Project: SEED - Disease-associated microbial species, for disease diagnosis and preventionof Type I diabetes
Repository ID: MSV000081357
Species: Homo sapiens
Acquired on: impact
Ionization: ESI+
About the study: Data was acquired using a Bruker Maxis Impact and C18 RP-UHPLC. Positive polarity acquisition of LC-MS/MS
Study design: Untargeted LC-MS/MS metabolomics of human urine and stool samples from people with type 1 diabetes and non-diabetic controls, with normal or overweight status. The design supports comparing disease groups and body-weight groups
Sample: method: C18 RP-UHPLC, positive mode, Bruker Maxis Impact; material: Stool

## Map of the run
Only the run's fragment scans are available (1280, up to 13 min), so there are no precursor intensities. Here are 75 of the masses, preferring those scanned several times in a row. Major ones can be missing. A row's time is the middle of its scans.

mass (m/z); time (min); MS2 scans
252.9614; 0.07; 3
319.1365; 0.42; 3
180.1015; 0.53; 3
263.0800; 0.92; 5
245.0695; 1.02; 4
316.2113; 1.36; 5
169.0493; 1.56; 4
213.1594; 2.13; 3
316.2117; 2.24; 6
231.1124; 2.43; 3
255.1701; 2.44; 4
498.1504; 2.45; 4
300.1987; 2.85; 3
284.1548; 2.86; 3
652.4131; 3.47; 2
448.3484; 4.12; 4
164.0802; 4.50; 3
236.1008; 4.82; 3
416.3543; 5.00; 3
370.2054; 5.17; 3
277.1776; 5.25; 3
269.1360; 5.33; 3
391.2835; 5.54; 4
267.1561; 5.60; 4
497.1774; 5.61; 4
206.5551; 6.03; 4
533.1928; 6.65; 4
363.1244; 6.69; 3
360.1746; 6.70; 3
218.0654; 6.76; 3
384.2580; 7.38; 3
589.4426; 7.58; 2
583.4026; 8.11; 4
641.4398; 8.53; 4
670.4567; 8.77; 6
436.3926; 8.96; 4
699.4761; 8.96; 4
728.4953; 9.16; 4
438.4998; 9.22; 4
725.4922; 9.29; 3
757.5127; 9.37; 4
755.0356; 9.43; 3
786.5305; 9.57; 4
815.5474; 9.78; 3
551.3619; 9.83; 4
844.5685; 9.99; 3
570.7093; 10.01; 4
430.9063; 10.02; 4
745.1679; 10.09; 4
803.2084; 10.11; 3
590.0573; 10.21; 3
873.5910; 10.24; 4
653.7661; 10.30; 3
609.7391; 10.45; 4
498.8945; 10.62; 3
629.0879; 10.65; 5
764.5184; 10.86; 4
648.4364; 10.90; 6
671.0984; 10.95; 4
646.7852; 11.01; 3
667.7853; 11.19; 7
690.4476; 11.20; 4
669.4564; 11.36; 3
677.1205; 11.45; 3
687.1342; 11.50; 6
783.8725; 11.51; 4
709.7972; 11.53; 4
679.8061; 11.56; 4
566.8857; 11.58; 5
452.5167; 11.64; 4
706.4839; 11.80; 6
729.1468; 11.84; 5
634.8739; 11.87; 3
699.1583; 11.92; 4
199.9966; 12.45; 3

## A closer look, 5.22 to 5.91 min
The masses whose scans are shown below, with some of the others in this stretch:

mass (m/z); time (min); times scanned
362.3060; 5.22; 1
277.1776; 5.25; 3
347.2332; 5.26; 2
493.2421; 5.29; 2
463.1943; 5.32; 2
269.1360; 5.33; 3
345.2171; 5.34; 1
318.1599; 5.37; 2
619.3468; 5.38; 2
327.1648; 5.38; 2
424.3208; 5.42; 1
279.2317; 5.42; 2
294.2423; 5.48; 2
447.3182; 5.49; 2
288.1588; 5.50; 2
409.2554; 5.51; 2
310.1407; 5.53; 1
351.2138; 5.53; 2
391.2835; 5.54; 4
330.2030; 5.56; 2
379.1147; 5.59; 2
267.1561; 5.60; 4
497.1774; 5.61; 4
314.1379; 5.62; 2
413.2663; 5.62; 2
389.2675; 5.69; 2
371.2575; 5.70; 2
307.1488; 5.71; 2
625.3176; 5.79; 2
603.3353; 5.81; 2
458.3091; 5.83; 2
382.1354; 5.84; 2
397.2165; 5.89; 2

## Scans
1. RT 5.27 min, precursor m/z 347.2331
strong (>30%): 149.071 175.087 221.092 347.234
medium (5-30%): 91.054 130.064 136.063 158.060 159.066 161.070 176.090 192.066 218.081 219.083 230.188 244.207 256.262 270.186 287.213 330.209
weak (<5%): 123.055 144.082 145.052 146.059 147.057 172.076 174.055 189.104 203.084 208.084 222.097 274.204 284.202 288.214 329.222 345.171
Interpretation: C20H31N2O3+; most likely C20H30N2O3 as [M+H]+. No structure assigned.
Annotated peaks: 347.234: precursor | 330.209: C20H28NO3+ loss of NH3 | 329.222: C20H29N2O2+ loss of H2O | 287.213: C18H27N2O+ loss of C2H4O2 | 284.202: C19H26NO+ loss of CH5NO2 | 270.186: C18H24NO+ loss of C2H7NO2 | 244.207: C17H26N+ | 230.188: C16H24N+ | 221.092: C11H13N2O3+ | 218.081: C12H12NO3+ | 192.066: C10H10NO3+ | 189.104: C11H13N2O+ | 175.087: C10H11N2O+ | 174.055: C10H8NO2+ | 172.076: C11H10NO+ | 161.070: C9H9N2O+ | 158.060: C10H8NO+ | 149.071: C8H9N2O+ | 146.059: C9H8NO+ | 144.082: C10H10N+ | 130.064: C9H8N+ | 123.055: C6H7N2O+ | 91.054: C7H7+

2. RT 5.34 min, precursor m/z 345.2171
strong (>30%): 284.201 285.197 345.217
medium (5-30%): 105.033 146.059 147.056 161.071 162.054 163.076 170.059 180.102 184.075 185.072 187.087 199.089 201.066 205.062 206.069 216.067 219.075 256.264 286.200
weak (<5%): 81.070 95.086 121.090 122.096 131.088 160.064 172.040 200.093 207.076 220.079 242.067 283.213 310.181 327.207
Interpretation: C20H29N2O3+; most likely C20H28N2O3 as [M+H]+. No structure assigned.
Annotated peaks: 345.217: precursor | 285.197: C18H25N2O+ loss of C2H4O2 | 284.201: C19H26NO+ loss of CH3NO2 | 219.075: C11H11N2O3+ | 216.067: C12H10NO3+ | 205.062: C10H9N2O3+ | 201.066: C11H9N2O2+ | 187.087: C11H11N2O+ | 185.072: C11H9N2O+ | 184.075: C12H10NO+ | 180.102: C10H14NO2+ | 172.040: C10H6NO2+ | 170.059: C11H8NO+ | 163.076: C10H11O2+ | 162.054: C9H8NO2+ | 161.071: C9H9N2O+ | 147.056: C8H7N2O+ | 146.059: C9H8NO+ | 105.033: C7H5O+

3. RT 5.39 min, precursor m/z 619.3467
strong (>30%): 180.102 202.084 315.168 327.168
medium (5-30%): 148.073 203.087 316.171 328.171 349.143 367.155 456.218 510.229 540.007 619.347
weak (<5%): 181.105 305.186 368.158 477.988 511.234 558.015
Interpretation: Tentatively Stercobilinogen, CCC1C(=O)NC(Cc2[nH]c(Cc3[nH]c(CC4NC(=O)C(C)C4CC)c(C)c3CCC(=O)O)c(CCC(=O)O)c2C)C1C (C33H48N4O6, [M+Na]+).
Ranked candidates for C33H48N4O6 [M+Na]+: 0.69 Stercobilinogen, CCC1C(=O)NC(Cc2[nH]c(Cc3[nH]c(CC4NC(=O)C(C)C4CC)c(C)c3CCC(=O)O)c(CCC(=O)O)c2C)C1C | 0.31 none of these
Annotated peaks: 619.347: precursor | 456.218: C27H31NNaO4+ | 180.102: C10H14NO2+

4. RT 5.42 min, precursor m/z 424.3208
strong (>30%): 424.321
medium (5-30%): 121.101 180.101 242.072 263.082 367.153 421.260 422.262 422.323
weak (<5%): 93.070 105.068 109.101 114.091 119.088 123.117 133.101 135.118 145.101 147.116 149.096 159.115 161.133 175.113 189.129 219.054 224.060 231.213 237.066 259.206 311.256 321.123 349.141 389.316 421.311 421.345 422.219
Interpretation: Fragments with one fitting formula: 135.118 C10H15+, 123.117 C9H15+.

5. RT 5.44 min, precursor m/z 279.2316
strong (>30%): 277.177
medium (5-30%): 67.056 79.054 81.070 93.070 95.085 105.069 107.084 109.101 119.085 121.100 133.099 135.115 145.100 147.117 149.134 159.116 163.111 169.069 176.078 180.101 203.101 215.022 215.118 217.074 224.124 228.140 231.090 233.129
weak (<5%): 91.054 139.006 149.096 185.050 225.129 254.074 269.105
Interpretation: Composition C18H31O2+; not identified further. A better scan would help confirm this. Some main peaks are unassigned, so the spectrum may be mixed.

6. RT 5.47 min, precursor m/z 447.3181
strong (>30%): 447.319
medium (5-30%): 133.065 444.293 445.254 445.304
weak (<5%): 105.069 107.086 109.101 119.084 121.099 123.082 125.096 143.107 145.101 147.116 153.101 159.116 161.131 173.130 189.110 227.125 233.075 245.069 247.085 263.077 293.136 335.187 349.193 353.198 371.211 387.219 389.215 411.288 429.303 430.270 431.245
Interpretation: Mass differences fit H2O to 429.303. Fragments with one fitting formula: 107.086 C8H11+.

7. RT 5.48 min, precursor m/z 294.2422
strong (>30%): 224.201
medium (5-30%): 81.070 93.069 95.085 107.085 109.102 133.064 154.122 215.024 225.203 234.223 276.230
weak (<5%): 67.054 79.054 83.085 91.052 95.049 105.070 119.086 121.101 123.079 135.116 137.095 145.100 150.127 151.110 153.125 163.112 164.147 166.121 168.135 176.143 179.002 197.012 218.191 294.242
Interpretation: Composition C18H32NO2+; not identified further.
Annotated peaks: 294.242: precursor | 276.230: C18H30NO+ loss of H2O | 234.223: C16H28N+ loss of C2H4O2 | 224.201: C14H26NO+ loss of C4H6O | 166.121: C10H16NO+ | 154.122: C9H16NO+ | 151.110: C10H15O+ | 135.116: C10H15+ | 133.064: C9H9O+ | 121.101: C9H13+ | 109.102: C8H13+ | 107.085: C8H11+ | 105.070: C8H9+ | 95.085: C7H11+ | 93.069: C7H9+ | 81.070: C6H9+

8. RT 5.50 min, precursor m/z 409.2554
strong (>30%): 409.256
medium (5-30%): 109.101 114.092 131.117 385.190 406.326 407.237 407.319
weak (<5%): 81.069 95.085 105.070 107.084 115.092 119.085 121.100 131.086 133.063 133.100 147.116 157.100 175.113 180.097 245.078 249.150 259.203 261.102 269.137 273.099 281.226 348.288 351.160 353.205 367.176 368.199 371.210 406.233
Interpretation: Fragments with one fitting formula: 109.101 C8H13+.

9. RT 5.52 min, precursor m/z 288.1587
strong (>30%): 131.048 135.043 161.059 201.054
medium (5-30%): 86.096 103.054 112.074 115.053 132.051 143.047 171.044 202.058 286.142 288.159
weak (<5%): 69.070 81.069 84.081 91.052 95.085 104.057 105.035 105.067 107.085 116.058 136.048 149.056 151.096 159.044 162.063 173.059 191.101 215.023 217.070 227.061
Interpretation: C17H22NO3+; most likely C17H21NO3 as [M+H]+. No structure assigned.
Ranked candidates for C17H21NO3 [M+H]+: 0.15 5-(1,3-benzodioxol-5-yl)-1-piperidin-1-ylpent-4-en-1-one, O=C(CCC=Cc1ccc2c(c1)OCO2)N1CCCCC1 (in silico) | 0.85 none of these
Annotated peaks: 288.159: precursor | 201.054: C12H9O3+ loss of C5H13N | 171.044: C11H7O2+ | 161.059: C10H9O2+ | 143.047: C10H7O+ | 135.043: C8H7O2+ | 131.048: C9H7O+ | 115.053: C9H7+ | 112.074: C6H10NO+ | 103.054: C8H7+ | 86.096: C5H12N+

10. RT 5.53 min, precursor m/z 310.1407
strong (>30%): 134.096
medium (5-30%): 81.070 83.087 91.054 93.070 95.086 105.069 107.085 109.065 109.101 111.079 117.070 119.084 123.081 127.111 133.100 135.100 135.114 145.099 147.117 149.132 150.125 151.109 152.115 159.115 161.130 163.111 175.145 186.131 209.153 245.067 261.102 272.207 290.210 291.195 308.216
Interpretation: Appears at about the same time as scan 9, and together they fit one molecule, C17H21NO3, as [M+H]+ there and [M+Na]+ here. The ion is then C17H21NNaO3+.
Annotated peaks: 163.111: C11H15O+ | 151.109: C8H16NaO+ | 149.132: C11H17+ | 147.117: C11H15+ | 134.096: C9H12N+ | 127.111: C8H15O+ | 123.081: C8H11O+ | 117.070: C9H9+ | 109.101: C8H13+ | 109.065: C7H9O+ | 105.069: C8H9+ | 95.086: C7H11+ | 93.070: C7H9+ | 91.054: C7H7+ | 83.087: C6H11+ | 81.070: C6H9+

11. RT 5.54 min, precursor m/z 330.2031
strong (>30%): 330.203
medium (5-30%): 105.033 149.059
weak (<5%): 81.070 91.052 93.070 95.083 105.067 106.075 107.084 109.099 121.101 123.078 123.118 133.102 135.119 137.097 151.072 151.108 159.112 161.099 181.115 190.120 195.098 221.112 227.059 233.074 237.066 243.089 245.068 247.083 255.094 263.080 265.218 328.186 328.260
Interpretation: Ion formula probably C20H28NO3+. A better scan would help confirm this.
Annotated peaks: 330.203: precursor | 190.120: C12H16NO+ | 149.059: C9H9O2+ | 137.097: C9H13O+ | 133.102: C10H13+ | 123.118: C9H15+ | 123.078: C8H11O+ | 121.101: C9H13+ | 107.084: C8H11+ | 105.033: C7H5O+ | 95.083: C7H11+ | 93.070: C7H9+ | 91.052: C7H7+ | 81.070: C6H9+

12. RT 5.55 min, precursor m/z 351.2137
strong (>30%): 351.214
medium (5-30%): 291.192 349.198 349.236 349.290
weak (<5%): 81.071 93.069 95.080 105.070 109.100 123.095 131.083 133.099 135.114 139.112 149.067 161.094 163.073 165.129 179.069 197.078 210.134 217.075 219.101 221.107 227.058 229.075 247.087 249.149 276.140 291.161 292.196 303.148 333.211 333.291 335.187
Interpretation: Ion formula probably C20H31O5+. A better scan would help confirm this.

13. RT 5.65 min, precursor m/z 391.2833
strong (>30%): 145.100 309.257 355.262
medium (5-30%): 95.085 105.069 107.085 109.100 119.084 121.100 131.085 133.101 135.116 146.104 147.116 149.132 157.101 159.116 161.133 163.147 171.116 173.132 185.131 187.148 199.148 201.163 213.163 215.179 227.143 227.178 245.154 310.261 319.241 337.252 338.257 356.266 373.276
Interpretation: [M+H]+, C24H38O4, O=C1CC2C(CCC3CC(O)CCC32C)C2CCC(C(C)CCC(=O)O)C12C, 12-Ketolithocholic acid [level 2].
Annotated peaks: 373.276: C24H37O3+ loss of H2O | 355.262: C24H35O2+ loss of 2 H2O | 337.252: C24H33O+ loss of 3 H2O | 319.241: C24H31+ | 309.257: C23H33+ | 245.154: C16H21O2+ | 227.178: C17H23+ | 215.179: C16H23+ | 213.163: C16H21+ | 201.163: C15H21+ | 199.148: C15H19+ | 187.148: C14H19+ | 185.131: C14H17+ | 173.132: C13H17+ | 171.116: C13H15+ | 163.147: C12H19+ | 161.133: C12H17+ | 159.116: C12H15+ | 157.101: C12H13+ | 149.132: C11H17+ | 147.116: C11H15+ | 145.100: C11H13+ | 135.116: C10H15+ | 133.101: C10H13+ | 131.085: C10H11+ | 121.100: C9H13+ | 119.084: C9H11+ | 109.100: C8H13+ | 107.085: C8H11+ | 105.069: C8H9+ | 95.085: C7H11+

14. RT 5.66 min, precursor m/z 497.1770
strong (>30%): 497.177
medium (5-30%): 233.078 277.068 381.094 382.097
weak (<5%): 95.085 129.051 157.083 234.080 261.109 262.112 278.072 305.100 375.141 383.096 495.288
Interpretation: C25H30NaO9+; most likely C25H30O9 as [M+Na]+. No structure assigned. Likely class: Benzene and substituted derivatives.
Annotated peaks: 497.177: precursor | 381.094: C19H18NaO7+ | 129.051: C4H10NaO3+

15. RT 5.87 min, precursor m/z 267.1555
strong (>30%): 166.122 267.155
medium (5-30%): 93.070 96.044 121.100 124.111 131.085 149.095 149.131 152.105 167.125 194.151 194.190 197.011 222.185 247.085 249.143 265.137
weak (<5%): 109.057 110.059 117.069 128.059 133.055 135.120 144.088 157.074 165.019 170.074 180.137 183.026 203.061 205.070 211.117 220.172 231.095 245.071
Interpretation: Ion formula probably C13H24NaO4+. A better scan would help confirm this. Some main peaks are unassigned, so the spectrum may be mixed.

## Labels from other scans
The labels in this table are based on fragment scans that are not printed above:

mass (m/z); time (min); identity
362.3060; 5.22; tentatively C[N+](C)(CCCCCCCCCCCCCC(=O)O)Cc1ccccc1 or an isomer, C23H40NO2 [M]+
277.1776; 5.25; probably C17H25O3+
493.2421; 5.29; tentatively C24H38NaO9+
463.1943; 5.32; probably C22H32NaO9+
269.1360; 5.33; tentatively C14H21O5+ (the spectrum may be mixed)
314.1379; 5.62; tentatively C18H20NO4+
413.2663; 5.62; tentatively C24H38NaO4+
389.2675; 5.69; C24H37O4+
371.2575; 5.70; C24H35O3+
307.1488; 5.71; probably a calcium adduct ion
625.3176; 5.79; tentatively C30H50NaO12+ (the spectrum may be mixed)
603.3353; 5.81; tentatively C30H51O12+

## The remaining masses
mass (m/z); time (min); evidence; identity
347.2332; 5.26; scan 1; probably C20H30N2O3 [M+H]+
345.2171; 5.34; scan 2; probably C20H28N2O3 [M+H]+
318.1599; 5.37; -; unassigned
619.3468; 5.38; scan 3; tentatively Stercobilinogen, C33H48N4O6 [M+Na]+
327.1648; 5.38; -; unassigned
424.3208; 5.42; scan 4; unassigned
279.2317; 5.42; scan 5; probably C18H31O2+ (the spectrum may be mixed)
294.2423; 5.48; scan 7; C18H32NO2+
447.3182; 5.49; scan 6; unassigned
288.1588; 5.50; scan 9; probably C17H21NO3 [M+H]+
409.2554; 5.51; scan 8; unassigned
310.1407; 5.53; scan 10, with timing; probably [M+Na]+ of the molecule that gives 288.1588 (C17H21NO3)
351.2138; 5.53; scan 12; tentatively C20H31O5+
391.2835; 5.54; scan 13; putatively 12-Ketolithocholic acid, C24H38O4 [M+H]+
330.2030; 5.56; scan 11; tentatively C20H28NO3+
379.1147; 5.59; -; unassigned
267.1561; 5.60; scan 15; tentatively C13H24NaO4+ (the spectrum may be mixed)
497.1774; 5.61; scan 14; probably C25H30O9 [M+Na]+
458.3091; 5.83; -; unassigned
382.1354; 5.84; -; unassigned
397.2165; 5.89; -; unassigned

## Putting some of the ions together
- At 5.50 min, 2 masses probably come from one molecule, C17H21NO3: 288.1588 [M+H]+ and 310.1407 [M+Na]+.